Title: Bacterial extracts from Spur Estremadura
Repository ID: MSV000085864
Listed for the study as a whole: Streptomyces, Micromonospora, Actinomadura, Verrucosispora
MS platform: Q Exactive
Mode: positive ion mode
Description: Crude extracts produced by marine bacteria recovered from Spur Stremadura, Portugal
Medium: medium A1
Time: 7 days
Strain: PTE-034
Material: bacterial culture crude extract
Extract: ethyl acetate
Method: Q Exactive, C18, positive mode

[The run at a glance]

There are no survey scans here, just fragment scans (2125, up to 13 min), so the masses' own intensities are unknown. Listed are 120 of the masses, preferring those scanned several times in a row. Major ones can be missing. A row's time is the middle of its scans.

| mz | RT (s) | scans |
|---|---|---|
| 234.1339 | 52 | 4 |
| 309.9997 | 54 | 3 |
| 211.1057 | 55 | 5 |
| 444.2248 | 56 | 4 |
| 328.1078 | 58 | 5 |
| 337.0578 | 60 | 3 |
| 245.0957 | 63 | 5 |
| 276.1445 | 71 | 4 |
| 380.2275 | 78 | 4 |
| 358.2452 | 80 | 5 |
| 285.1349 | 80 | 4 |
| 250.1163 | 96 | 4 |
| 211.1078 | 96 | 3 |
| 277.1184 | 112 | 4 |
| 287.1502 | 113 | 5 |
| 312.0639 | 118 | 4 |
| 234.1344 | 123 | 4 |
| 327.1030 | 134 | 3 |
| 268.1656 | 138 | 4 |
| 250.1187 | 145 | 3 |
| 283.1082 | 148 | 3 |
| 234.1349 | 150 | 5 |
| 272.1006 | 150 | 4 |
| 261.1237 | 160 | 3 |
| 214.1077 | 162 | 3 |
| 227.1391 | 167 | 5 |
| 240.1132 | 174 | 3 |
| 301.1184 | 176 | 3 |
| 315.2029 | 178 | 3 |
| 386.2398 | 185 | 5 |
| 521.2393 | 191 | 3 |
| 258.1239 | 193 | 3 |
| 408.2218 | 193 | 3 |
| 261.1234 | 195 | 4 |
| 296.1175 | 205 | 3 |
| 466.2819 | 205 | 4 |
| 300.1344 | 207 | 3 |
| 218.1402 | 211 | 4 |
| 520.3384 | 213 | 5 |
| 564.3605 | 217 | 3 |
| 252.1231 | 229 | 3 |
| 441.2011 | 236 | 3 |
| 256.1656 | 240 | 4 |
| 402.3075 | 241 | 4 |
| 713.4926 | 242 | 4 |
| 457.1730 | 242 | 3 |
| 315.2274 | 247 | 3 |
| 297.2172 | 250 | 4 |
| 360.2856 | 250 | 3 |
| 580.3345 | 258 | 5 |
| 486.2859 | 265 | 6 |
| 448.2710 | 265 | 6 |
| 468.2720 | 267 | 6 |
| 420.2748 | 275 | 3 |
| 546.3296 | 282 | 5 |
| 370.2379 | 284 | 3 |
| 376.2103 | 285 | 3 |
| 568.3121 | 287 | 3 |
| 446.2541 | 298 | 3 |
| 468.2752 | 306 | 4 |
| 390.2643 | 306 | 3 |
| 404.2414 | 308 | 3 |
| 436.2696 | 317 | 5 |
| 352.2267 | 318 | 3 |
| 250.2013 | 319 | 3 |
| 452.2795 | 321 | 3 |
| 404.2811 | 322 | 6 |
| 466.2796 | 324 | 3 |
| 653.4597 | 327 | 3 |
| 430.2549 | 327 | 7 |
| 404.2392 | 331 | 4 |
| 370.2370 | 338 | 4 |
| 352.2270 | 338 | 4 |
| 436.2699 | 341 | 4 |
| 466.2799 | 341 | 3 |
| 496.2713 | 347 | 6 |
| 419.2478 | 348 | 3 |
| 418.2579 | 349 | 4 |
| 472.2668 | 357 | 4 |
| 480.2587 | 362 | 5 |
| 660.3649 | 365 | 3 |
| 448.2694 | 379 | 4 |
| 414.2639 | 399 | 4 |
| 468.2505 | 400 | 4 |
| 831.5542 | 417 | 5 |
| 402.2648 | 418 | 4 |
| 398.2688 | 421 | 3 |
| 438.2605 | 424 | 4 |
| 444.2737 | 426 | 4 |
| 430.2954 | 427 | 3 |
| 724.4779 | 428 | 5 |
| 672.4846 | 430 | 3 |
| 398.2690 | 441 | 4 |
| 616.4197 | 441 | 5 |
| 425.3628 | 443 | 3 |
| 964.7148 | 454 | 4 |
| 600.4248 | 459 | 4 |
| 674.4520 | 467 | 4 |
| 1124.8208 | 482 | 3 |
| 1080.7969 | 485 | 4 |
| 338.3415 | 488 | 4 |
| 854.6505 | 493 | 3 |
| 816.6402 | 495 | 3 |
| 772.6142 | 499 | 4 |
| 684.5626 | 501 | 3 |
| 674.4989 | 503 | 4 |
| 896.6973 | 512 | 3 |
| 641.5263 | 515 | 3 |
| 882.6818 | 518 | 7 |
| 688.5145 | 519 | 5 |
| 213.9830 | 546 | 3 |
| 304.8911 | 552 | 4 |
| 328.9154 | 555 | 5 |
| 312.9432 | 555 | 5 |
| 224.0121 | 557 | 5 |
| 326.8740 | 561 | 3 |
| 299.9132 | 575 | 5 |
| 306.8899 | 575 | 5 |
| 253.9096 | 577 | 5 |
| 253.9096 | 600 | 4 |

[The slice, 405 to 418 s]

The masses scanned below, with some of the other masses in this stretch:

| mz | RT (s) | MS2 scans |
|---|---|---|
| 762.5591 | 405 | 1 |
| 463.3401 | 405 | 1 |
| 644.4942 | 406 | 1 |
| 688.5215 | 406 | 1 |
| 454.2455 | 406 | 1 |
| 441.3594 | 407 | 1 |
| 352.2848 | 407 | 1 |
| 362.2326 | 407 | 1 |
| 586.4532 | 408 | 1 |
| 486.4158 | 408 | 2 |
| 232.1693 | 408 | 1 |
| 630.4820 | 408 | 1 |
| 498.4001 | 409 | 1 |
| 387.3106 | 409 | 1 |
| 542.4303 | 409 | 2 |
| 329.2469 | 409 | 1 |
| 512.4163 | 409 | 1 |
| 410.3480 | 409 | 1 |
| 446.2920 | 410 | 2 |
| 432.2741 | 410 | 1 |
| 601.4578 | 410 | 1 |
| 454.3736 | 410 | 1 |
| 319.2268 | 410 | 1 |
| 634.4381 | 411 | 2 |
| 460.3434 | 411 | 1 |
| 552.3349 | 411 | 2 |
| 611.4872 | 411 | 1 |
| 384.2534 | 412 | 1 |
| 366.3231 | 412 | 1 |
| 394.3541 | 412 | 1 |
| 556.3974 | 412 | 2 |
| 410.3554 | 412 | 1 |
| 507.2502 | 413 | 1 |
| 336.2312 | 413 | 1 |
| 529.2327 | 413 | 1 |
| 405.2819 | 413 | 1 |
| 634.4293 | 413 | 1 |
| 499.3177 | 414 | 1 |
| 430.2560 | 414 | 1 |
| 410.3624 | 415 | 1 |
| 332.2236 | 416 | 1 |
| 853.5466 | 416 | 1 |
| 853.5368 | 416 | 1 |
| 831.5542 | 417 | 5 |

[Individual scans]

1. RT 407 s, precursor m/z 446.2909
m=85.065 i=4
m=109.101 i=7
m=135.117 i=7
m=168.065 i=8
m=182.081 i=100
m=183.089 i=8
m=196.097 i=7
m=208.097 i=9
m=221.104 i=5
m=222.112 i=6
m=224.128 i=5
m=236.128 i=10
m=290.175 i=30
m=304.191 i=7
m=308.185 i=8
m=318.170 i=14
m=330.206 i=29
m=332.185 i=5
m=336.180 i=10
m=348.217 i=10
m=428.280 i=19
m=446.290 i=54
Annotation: Composition C26H40NO5+; not identified further.
Annotated peaks:
85.065 = C5H9O+
109.101 = C8H13+
135.117 = C10H15+
168.065 = C8H10NO3+
182.081 = C9H12NO3+
196.097 = C10H14NO3+
208.097 = C11H14NO3+
222.112 = C12H16NO3+
224.128 = C12H18NO3+
236.128 = C13H18NO3+
290.175 = C17H24NO3+ (C9H16O2 lost)
304.191 = C18H26NO3+ (C8H14O2 lost)
308.185 = C17H26NO4+ (C9H14O lost)
318.170 = C18H24NO4+ (C8H16O lost)
330.206 = C20H28NO3+ (C6H12O2 lost)
332.185 = C19H26NO4+ (C7H14O lost)
336.180 = C18H26NO5+ (C8H14 lost)
348.217 = C20H30NO4+ (C6H10O lost)
428.280 = C26H38NO4+ (H2O lost)
446.290 = C26H40NO5+ (precursor)

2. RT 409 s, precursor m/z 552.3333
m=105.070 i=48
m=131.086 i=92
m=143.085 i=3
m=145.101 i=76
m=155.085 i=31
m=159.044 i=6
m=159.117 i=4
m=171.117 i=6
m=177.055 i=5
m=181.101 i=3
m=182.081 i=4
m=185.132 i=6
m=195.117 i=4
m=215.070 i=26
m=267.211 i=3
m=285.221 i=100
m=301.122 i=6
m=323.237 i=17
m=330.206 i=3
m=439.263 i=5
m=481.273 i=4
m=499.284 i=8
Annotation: Formula candidates: C33H46NO6+ 0.45. Fragments with one fitting formula: 171.117 C13H15+, 155.085 C12H11+, 145.101 C11H13+, 131.086 C10H11+, 105.070 C8H9+.

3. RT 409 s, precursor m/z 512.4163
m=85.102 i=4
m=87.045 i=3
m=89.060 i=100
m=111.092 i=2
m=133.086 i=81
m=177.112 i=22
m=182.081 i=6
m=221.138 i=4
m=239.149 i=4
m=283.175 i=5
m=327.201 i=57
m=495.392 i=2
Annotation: Likely formula C26H54O8 ([M+NH4]+, ion C26H58NO8+). Class: Organooxygen compounds.
Annotated peaks:
85.102 = C6H13+
89.060 = C4H9O2+
133.086 = C6H13O3+
177.112 = C8H17O4+
182.081 = C9H12NO3+
239.149 = C10H23O6+
283.175 = C12H27O7+
327.201 = C14H31O8+ (C12H27N lost)

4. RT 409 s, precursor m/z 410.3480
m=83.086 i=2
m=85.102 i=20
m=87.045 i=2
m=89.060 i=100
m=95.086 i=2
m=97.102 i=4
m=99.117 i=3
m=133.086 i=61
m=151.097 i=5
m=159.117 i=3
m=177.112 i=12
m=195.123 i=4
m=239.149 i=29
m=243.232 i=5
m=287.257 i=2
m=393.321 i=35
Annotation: [M+NH4]+ of C21H44O6; a weak lead is 2-[2-[2-[2-(2-undecoxyethoxy)ethoxy]ethoxy]ethoxy]ethanol, CCCCCCCCCCCOCCOCCOCCOCCOCCO or something close to it. Class: Organooxygen compounds.
Annotated peaks:
85.102 = C6H13+
151.097 = C6H15O4+
239.149 = C10H23O6+ (C11H25N lost)
393.321 = C21H45O6+ (NH3 lost)

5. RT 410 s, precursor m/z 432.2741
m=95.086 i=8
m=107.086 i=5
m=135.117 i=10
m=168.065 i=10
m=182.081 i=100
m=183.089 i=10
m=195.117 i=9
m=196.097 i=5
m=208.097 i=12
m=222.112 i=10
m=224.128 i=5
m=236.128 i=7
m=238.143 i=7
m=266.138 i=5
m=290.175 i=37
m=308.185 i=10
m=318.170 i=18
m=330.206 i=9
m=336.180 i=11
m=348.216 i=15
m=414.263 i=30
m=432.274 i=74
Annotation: Composition C25H38NO5+; not identified further.
Annotated peaks:
95.086 = C7H11+
107.086 = C8H11+
135.117 = C10H15+
168.065 = C8H10NO3+
182.081 = C9H12NO3+
195.117 = C15H15+
196.097 = C10H14NO3+
208.097 = C11H14NO3+
222.112 = C12H16NO3+
224.128 = C12H18NO3+
236.128 = C13H18NO3+ (C12H20O2 lost)
238.143 = C13H20NO3+ (C12H18O2 lost)
266.138 = C14H20NO4+ (C11H18O lost)
290.175 = C17H24NO3+ (C8H14O2 lost)
308.185 = C17H26NO4+ (C8H12O lost)
318.170 = C18H24NO4+ (C7H14O lost)
330.206 = C20H28NO3+ (C5H10O2 lost)
336.180 = C18H26NO5+ (C7H12 lost)
348.216 = C20H30NO4+ (C5H8O lost)
414.263 = C25H36NO4+ (H2O lost)
432.274 = C25H38NO5+ (precursor)

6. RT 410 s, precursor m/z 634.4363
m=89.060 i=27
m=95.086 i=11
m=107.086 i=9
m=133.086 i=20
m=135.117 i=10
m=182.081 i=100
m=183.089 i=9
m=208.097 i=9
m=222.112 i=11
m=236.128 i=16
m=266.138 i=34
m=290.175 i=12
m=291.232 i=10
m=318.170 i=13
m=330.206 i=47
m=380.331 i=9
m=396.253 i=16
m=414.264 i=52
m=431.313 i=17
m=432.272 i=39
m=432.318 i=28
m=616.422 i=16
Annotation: Fragments with one fitting formula: 135.117 C10H15+, 107.086 C8H11+, 95.086 C7H11+, 89.060 C4H9O2+.

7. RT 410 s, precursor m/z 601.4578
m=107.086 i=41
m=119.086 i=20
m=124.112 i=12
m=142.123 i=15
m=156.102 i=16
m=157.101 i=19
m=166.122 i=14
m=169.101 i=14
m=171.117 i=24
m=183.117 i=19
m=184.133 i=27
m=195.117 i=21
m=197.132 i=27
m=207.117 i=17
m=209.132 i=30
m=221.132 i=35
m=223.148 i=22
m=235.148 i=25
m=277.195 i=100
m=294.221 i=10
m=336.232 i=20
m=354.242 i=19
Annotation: Ion formula probably C36H61N2O5+.
Annotated peaks:
107.086 = C8H11+
119.086 = C9H11+
124.112 = C8H14N+
142.123 = C8H16NO+
156.102 = C8H14NO2+
157.101 = C12H13+
166.122 = C10H16NO+
169.101 = C13H13+
171.117 = C13H15+
183.117 = C14H15+
184.133 = C10H18NO2+
195.117 = C15H15+
197.132 = C15H17+
207.117 = C16H15+
209.132 = C16H17+
221.132 = C17H17+
223.148 = C17H19+
235.148 = C18H19+
277.195 = C21H25+
294.221 = C21H28N+
336.232 = C20H32O4+•
354.242 = C23H32NO2+

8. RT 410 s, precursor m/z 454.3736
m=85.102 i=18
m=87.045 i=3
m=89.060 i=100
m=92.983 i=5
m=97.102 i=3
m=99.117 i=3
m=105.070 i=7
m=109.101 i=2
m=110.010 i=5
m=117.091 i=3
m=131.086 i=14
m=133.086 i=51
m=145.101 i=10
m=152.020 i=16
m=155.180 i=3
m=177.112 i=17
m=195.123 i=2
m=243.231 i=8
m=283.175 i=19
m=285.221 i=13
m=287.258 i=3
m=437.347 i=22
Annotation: [M+NH4]+ of C23H48O7; a weak lead is CCCCCCCCCCCOCCOCCOCCOCCOCCOCCO or something close to it. Class: Organooxygen compounds.
Annotated peaks:
85.102 = C6H13+
89.060 = C4H9O2+
105.070 = C8H9+
131.086 = C10H11+
133.086 = C6H13O3+
145.101 = C11H13+
177.112 = C8H17O4+
243.231 = C15H31O2+
283.175 = C12H27O7+ (C11H25N lost)
437.347 = C23H49O7+ (NH3 lost)

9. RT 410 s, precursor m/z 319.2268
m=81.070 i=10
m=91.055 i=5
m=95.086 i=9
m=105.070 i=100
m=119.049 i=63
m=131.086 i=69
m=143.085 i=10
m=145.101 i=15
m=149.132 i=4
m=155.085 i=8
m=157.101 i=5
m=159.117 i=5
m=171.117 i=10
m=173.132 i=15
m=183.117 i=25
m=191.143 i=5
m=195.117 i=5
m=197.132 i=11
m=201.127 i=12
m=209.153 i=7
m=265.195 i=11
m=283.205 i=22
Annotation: Composition C20H31O3+; not identified further.
Annotated peaks:
81.070 = C6H9+
91.055 = C7H7+
95.086 = C7H11+
105.070 = C8H9+
119.049 = C8H7O+
131.086 = C10H11+ (C10H20O3 lost)
143.085 = C11H11+ (C9H20O3 lost)
145.101 = C11H13+ (C9H18O3 lost)
149.132 = C11H17+ (C9H14O3 lost)
155.085 = C12H11+
157.101 = C12H13+ (C8H18O3 lost)
159.117 = C12H15+ (C8H16O3 lost)
171.117 = C13H15+ (C7H16O3 lost)
173.132 = C13H17+ (C7H14O3 lost)
191.143 = C13H19O+ (C7H12O2 lost)
201.127 = C14H17O+ (C6H14O2 lost)
209.153 = C13H21O2+ (C7H10O lost)
265.195 = C20H25+ (3 H2O lost)
283.205 = C20H27O+ (2 H2O lost)

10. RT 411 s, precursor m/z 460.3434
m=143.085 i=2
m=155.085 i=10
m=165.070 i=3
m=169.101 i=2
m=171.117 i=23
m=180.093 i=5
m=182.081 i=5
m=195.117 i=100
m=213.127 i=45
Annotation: Ion formula probably C28H46NO4+.
Annotated peaks:
155.085 = C12H11+
171.117 = C13H15+
182.081 = C9H12NO3+
195.117 = C15H15+
213.127 = C15H17O+

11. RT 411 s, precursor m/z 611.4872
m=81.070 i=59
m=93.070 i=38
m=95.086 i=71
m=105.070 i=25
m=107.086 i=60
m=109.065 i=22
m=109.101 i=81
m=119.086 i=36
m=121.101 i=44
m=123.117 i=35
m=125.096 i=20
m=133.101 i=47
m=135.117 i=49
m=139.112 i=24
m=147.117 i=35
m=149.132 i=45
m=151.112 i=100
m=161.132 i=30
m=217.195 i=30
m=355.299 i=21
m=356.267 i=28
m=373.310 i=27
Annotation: Formula candidates: C36H67O7+ 0.57. If right, neutral C36H66O7, [M+H]+. If C36H67O7+: assigned product ions: 217.195 C16H25+, 161.132 C12H17+, 151.112 C10H15O+, 149.132 C11H17+, 147.117 C11H15+, 139.112 C9H15O+, 135.117 C10H15+, 133.101 C10H13+, 125.096 C8H13O+, 123.117 C9H15+, 121.101 C9H13+, 119.086 C9H11+, 109.101 C8H13+, 109.065 C7H9O+, 107.086 C8H11+, 105.070 C8H9+, 95.086 C7H11+, 93.070 C7H9+, 81.070 C6H9+.

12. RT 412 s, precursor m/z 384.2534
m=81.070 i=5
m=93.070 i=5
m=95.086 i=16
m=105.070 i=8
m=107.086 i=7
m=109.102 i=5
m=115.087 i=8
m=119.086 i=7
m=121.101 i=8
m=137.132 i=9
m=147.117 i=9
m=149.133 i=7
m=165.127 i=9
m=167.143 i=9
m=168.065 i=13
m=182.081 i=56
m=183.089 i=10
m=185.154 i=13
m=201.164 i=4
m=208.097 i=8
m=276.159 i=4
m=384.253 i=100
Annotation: Ion formula probably C24H34NO3+.
Annotated peaks:
81.070 = C6H9+
93.070 = C7H9+
95.086 = C7H11+
105.070 = C8H9+
107.086 = C8H11+
109.102 = C8H13+
119.086 = C9H11+
121.101 = C9H13+
137.132 = C10H17+
147.117 = C11H15+
149.133 = C11H17+
165.127 = C11H17O+
167.143 = C11H19O+
168.065 = C8H10NO3+
182.081 = C9H12NO3+
183.089 = C9H13NO3+•
185.154 = C11H21O2+ (C13H13NO lost)
201.164 = C15H21+ (C9H13NO3 lost)
208.097 = C11H14NO3+ (C13H20 lost)
276.159 = C16H22NO3+ (C8H12 lost)
384.253 = C24H34NO3+ (precursor)
Chance of each structure for C24H35NO4 [M+H-H2O]+:
11-Demethylpiericidin A, CC=CC(O)C(C)C=C(C)C=CCC(C)=CCc1nc(OC)c(OC)c(O)c1C (0.15)
7-demethylpiericidin a1, CC=C(C)C(O)C(C)C=CC=CCC(C)=CCc1[nH]c(OC)c(OC)c(=O)c1C (0.08)
9'-Demethyl-piericidin A1, CC=C(C)C(O)CC=C(C)C=CCC(C)=CCc1[nH]c(OC)c(OC)c(=O)c1C (0.03)
something else (0.74)

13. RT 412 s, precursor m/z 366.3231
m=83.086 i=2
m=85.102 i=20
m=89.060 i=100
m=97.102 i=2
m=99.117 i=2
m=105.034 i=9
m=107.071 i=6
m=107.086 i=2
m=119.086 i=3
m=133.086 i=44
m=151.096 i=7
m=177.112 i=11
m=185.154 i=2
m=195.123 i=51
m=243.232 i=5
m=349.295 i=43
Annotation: Likely formula C19H40O5 ([M+NH4]+, ion C19H44NO5+). Class: Organooxygen compounds.
Annotated peaks:
85.102 = C6H13+
107.071 = C4H11O3+
151.096 = C6H15O4+
195.123 = C8H19O5+ (C11H25N lost)
349.295 = C19H41O5+ (NH3 lost)
Chance of each structure for C19H40O5 [M+NH4]+:
2-[2-[2-(2-undecoxyethoxy)ethoxy]ethoxy]ethanol, CCCCCCCCCCCOCCOCCOCCOCCO (0.23)
something else (0.77)

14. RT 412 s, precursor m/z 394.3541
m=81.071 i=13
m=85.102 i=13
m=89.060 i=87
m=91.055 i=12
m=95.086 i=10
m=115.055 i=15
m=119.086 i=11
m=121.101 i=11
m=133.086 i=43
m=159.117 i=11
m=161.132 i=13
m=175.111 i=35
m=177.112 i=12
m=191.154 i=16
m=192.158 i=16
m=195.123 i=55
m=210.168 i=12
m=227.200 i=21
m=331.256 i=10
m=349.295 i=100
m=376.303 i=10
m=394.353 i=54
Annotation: Likely formula C21H44O5 ([M+NH4]+, ion C21H48NO5+). Class: Organooxygen compounds.
Annotated peaks:
81.071 = C6H9+
85.102 = C6H13+
91.055 = C7H7+
95.086 = C7H11+
119.086 = C9H11+
121.101 = C9H13+
159.117 = C12H15+
161.132 = C12H17+
195.123 = C8H19O5+ (C13H29N lost)
349.295 = C19H41O5+ (C2H7N lost)
394.353 = C21H48NO5+ (precursor)
Chance of each structure for C21H44O5 [M+NH4]+:
2-[2-[2-(2-tridecoxyethoxy)ethoxy]ethoxy]ethanol, CCCCCCCCCCCCCOCCOCCOCCOCCO (0.41)
something else (0.59)

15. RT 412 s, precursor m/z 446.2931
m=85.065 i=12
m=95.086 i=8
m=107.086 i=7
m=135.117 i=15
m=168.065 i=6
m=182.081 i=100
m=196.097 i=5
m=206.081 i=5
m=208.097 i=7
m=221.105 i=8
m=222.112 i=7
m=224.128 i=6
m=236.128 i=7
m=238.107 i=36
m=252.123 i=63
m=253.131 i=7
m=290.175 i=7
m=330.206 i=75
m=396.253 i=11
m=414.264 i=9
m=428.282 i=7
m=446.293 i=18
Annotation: Likely formula C26H39NO5 ([M+H]+, ion C26H40NO5+). Class: Prenol lipids.
Annotated peaks:
85.065 = C5H9O+
95.086 = C7H11+
107.086 = C8H11+
135.117 = C10H15+
168.065 = C8H10NO3+
182.081 = C9H12NO3+
196.097 = C10H14NO3+
206.081 = C11H12NO3+
208.097 = C11H14NO3+
222.112 = C12H16NO3+
224.128 = C12H18NO3+
236.128 = C13H18NO3+
238.107 = C12H16NO4+
252.123 = C13H18NO4+ (C13H22O lost)
290.175 = C17H24NO3+ (C9H16O2 lost)
330.206 = C20H28NO3+ (C6H12O2 lost)
396.253 = C25H34NO3+
414.264 = C25H36NO4+ (CH4O lost)
428.282 = C26H38NO4+ (H2O lost)
446.293 = C26H40NO5+ (precursor)

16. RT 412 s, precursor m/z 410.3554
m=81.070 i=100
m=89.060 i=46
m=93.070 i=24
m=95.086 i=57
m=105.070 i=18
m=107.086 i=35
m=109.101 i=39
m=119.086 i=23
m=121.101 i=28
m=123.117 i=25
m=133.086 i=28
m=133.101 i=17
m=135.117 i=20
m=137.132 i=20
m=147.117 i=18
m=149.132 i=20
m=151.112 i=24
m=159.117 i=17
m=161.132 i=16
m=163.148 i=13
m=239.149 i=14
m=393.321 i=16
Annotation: Fragments with one fitting formula: 163.148 C12H19+, 161.132 C12H17+, 159.117 C12H15+, 149.132 C11H17+, 147.117 C11H15+, 137.132 C10H17+, 135.117 C10H15+, 133.101 C10H13+, 123.117 C9H15+, 121.101 C9H13+, 119.086 C9H11+, 109.101 C8H13+, 107.086 C8H11+, 105.070 C8H9+, 95.086 C7H11+, 93.070 C7H9+, 89.060 C4H9O2+, 81.070 C6H9+.

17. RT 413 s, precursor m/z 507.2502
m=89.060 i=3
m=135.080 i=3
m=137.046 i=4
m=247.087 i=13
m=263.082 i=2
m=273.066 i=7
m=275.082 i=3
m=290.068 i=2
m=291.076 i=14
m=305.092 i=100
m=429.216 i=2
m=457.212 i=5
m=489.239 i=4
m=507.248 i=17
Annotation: Ion formula probably C29H35N2O6+.
Annotated peaks:
247.087 = C16H11N2O+
273.066 = C17H9N2O2+
291.076 = C17H11N2O3+
305.092 = C18H13N2O3+
457.212 = C28H29N2O4+
507.248 = C29H35N2O6+ (precursor)
Chance of each structure:
Clifednamide I, CC(=O)C1C(C)CC2C3C=CC=CC(O)=C4C(=O)NC(C4=O)C(O)CCNC(=O)C=CC=CC3C=CC21 as [M+H]+ (0.12)
Clifednamide E, CC1CC2C(C=CC3C4CC=CC(=O)NCCC(O)C5NC(=O)C(=C(O)C=CC4CC32)C5=O)C1C(=O)CO as [M+H-H2O]+ (0.04)
something else (0.84)

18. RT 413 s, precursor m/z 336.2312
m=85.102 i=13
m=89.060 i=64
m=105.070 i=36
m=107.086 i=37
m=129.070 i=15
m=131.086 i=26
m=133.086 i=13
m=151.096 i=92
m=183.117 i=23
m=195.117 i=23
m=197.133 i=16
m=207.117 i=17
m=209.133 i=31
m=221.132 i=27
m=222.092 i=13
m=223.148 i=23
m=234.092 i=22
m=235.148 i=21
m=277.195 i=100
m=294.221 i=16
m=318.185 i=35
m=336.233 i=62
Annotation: Precursor loses C2H2O to 294.221. Fragments with one fitting formula: 131.086 C10H11+, 129.070 C10H9+, 107.086 C8H11+, 105.070 C8H9+, 89.060 C4H9O2+, 85.102 C6H13+.

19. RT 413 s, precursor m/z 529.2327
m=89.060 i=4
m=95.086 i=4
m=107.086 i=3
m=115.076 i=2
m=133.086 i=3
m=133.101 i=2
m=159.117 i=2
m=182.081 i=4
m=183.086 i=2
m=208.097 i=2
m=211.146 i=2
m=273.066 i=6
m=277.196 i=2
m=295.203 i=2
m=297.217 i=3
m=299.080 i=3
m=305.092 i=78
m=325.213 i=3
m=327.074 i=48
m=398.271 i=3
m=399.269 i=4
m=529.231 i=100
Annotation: Ion formula probably C29H34N2NaO6+. Another ion of the same compound would help confirm this.
Annotated peaks:
95.086 = C7H11+
182.081 = C9H12NO3+
299.080 = C17H12N2NaO2+
327.074 = C18H12N2NaO3+
529.231 = C29H34N2NaO6+ (precursor)

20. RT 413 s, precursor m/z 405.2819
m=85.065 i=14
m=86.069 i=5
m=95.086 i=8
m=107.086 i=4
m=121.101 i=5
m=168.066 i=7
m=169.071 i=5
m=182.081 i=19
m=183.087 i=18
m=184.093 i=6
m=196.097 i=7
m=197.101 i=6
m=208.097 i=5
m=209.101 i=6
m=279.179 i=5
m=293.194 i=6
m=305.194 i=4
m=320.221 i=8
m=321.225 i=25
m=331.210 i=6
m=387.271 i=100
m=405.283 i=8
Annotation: Precursor loses H2O to 387.271. Fragments with one fitting formula: 95.086 C7H11+, 85.065 C5H9O+.

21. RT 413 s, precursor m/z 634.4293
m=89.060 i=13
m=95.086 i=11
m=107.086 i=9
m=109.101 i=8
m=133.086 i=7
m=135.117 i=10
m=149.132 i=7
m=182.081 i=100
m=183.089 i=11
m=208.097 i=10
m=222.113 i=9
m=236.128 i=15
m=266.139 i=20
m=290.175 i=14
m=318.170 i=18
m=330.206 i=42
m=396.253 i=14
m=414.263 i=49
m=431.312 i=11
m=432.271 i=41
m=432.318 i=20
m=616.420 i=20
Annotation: Precursor loses H2O to 616.420. Fragments with one fitting formula: 149.132 C11H17+, 135.117 C10H15+, 109.101 C8H13+, 107.086 C8H11+, 95.086 C7H11+, 89.060 C4H9O2+.

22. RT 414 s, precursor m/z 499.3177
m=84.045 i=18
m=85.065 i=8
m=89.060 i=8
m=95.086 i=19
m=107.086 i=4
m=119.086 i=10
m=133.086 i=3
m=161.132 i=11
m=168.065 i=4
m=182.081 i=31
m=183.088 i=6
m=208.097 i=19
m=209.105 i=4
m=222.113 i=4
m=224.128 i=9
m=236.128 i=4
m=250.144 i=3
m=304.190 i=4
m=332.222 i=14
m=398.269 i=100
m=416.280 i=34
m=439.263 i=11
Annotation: Ion formula probably C29H43N2O5+.
Annotated peaks:
84.045 = C4H6NO+
85.065 = C5H9O+
95.086 = C7H11+
119.086 = C9H11+
161.132 = C12H17+
168.065 = C8H10NO3+
182.081 = C9H12NO3+
208.097 = C11H14NO3+
222.113 = C12H16NO3+
224.128 = C12H18NO3+
236.128 = C13H18NO3+
332.222 = C20H30NO3+ (C9H13NO2 lost)
398.269 = C25H36NO3+ (C4H7NO2 lost)
416.280 = C25H38NO4+ (C4H5NO lost)

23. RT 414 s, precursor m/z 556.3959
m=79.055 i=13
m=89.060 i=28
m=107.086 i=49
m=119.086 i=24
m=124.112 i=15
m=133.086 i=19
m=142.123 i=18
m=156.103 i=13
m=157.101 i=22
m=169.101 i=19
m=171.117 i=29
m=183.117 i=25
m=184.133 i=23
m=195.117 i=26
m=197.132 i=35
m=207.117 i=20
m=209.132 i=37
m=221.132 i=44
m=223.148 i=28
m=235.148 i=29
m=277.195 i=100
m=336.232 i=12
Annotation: Formula candidates: C29H54N3O7+ 0.13. Fragments with one fitting formula: 171.117 C13H15+, 169.101 C13H13+, 157.101 C12H13+, 156.103 C8H14NO2+, 124.112 C8H14N+, 119.086 C9H11+, 107.086 C8H11+, 89.060 C4H9O2+, 79.055 C6H7+.

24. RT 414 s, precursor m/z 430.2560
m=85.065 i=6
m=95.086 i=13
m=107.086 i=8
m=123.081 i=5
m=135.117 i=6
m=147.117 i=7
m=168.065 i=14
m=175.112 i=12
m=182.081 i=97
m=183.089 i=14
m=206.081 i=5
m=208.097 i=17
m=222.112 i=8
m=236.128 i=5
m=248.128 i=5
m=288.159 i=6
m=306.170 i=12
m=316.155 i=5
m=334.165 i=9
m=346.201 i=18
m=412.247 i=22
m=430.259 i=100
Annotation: Likely formula C25H35NO5 ([M+H]+, ion C25H36NO5+).
Annotated peaks:
85.065 = C5H9O+
95.086 = C7H11+
107.086 = C8H11+
123.081 = C8H11O+
135.117 = C10H15+
147.117 = C11H15+
168.065 = C8H10NO3+
175.112 = C12H15O+
182.081 = C9H12NO3+
183.089 = C9H13NO3+•
206.081 = C11H12NO3+
208.097 = C11H14NO3+
222.112 = C12H16NO3+
236.128 = C13H18NO3+ (C12H18O2 lost)
248.128 = C14H18NO3+ (C11H18O2 lost)
288.159 = C17H22NO3+ (C8H14O2 lost)
306.170 = C17H24NO4+ (C8H12O lost)
316.155 = C18H22NO4+ (C7H14O lost)
334.165 = C18H24NO5+ (C7H12 lost)
346.201 = C20H28NO4+ (C5H8O lost)
412.247 = C25H34NO4+ (H2O lost)
430.259 = C25H36NO5+ (precursor)

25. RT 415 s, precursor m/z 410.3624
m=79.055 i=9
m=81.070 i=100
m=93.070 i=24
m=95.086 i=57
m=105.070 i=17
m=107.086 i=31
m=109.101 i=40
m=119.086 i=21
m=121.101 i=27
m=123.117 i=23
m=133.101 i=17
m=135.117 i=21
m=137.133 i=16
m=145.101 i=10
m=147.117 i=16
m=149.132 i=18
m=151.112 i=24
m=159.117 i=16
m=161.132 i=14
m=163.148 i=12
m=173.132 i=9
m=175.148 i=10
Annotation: Likely formula C25H44O3 ([M+NH4]+, ion C25H48NO3+).
Annotated peaks:
79.055 = C6H7+
81.070 = C6H9+
93.070 = C7H9+
95.086 = C7H11+
105.070 = C8H9+
107.086 = C8H11+
109.101 = C8H13+
119.086 = C9H11+
121.101 = C9H13+
123.117 = C9H15+
133.101 = C10H13+
135.117 = C10H15+
137.133 = C10H17+
145.101 = C11H13+
147.117 = C11H15+
149.132 = C11H17+
151.112 = C10H15O+
159.117 = C12H15+
161.132 = C12H17+
163.148 = C12H19+
173.132 = C13H17+
175.148 = C13H19+

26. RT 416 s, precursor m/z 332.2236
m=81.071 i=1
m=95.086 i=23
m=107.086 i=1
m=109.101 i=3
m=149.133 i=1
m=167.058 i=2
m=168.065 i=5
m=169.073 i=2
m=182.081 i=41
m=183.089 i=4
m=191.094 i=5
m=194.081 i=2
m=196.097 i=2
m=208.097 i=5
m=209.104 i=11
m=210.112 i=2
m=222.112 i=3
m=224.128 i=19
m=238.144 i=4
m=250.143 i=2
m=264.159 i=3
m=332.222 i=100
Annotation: Ion formula probably C20H30NO3+.
Annotated peaks:
95.086 = C7H11+
109.101 = C8H13+
168.065 = C8H10NO3+ (C12H20 lost)
182.081 = C9H12NO3+ (C11H18 lost)
191.094 = C11H13NO2+•
194.081 = C10H12NO3+ (C10H18 lost)
196.097 = C10H14NO3+ (C10H16 lost)
208.097 = C11H14NO3+ (C9H16 lost)
209.104 = C11H15NO3+•
210.112 = C11H16NO3+ (C9H14 lost)
222.112 = C12H16NO3+ (C8H14 lost)
224.128 = C12H18NO3+ (C8H12 lost)
238.144 = C13H20NO3+ (C7H10 lost)
250.143 = C14H20NO3+ (C6H10 lost)
264.159 = C15H22NO3+ (C5H8 lost)
332.222 = C20H30NO3+ (precursor)

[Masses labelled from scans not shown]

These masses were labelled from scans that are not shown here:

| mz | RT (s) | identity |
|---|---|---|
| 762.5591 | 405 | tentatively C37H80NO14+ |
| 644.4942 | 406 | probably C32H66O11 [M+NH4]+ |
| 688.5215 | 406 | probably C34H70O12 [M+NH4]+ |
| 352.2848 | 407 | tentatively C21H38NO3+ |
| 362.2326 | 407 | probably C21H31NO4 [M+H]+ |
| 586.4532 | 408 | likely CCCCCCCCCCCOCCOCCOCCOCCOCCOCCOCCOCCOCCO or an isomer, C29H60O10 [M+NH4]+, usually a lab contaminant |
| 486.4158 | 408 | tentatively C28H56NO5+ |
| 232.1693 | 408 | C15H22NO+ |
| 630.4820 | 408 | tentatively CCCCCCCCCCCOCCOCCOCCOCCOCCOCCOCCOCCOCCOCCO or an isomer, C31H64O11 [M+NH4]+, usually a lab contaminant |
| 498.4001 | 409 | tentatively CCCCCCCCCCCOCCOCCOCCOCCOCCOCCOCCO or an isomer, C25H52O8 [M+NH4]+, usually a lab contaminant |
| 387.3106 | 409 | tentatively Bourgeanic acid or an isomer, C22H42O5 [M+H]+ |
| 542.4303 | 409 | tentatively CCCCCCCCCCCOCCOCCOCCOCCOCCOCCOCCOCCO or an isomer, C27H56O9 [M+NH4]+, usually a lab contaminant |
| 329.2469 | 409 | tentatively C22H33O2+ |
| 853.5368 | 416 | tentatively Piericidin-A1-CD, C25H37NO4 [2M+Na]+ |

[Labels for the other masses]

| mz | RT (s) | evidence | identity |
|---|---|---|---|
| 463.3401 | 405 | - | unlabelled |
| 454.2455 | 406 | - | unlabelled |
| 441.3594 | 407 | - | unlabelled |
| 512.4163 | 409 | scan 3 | probably C26H54O8 [M+NH4]+ |
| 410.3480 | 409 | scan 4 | tentatively 2-[2-[2-[2-(2-undecoxyethoxy)ethoxy]ethoxy]ethoxy]ethanol or an isomer, C21H44O6 [M+NH4]+, usually a lab contaminant |
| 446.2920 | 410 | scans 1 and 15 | probably C26H39NO5 [M+H]+ |
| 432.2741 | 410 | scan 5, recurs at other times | C25H38NO5+ (perhaps background, or a peak's tail) |
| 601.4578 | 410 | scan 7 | tentatively C36H61N2O5+ |
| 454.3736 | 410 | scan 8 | tentatively CCCCCCCCCCCOCCOCCOCCOCCOCCOCCO or an isomer, C23H48O7 [M+NH4]+, usually a lab contaminant |
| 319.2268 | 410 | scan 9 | C20H31O3+ |
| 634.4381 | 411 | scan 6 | unlabelled |
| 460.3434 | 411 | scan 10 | tentatively C28H46NO4+ |
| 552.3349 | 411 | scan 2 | unlabelled |
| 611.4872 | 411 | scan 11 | unlabelled |
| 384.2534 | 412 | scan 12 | tentatively C24H34NO3+ |
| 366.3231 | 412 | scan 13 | probably C19H40O5 [M+NH4]+, in a PEG-type series, so probably a contaminant |
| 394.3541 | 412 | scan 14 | probably C21H44O5 [M+NH4]+ |
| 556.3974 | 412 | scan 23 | unlabelled |
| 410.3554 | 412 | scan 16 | unlabelled |
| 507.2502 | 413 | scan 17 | tentatively C29H35N2O6+ |
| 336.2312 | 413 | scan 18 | unlabelled |
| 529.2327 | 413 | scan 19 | tentatively C29H34N2NaO6+ |
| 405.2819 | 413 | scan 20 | unlabelled |
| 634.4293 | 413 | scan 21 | unlabelled |
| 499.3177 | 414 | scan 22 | tentatively C29H43N2O5+ |
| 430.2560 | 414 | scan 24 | probably C25H35NO5 [M+H]+ |
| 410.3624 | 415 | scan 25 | probably C25H44O3 [M+NH4]+ |
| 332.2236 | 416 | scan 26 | tentatively C20H30NO3+ |
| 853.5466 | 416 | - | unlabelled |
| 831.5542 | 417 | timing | probably [2M+H]+ of the molecule that gives 853.5368 (tentatively Piericidin-A1-CD) |

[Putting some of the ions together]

- At 416 s, 2 masses probably come from one molecule, tentatively Piericidin-A1-CD (C25H37NO4): 853.5368 [2M+Na]+ and 831.5542 [2M+H]+.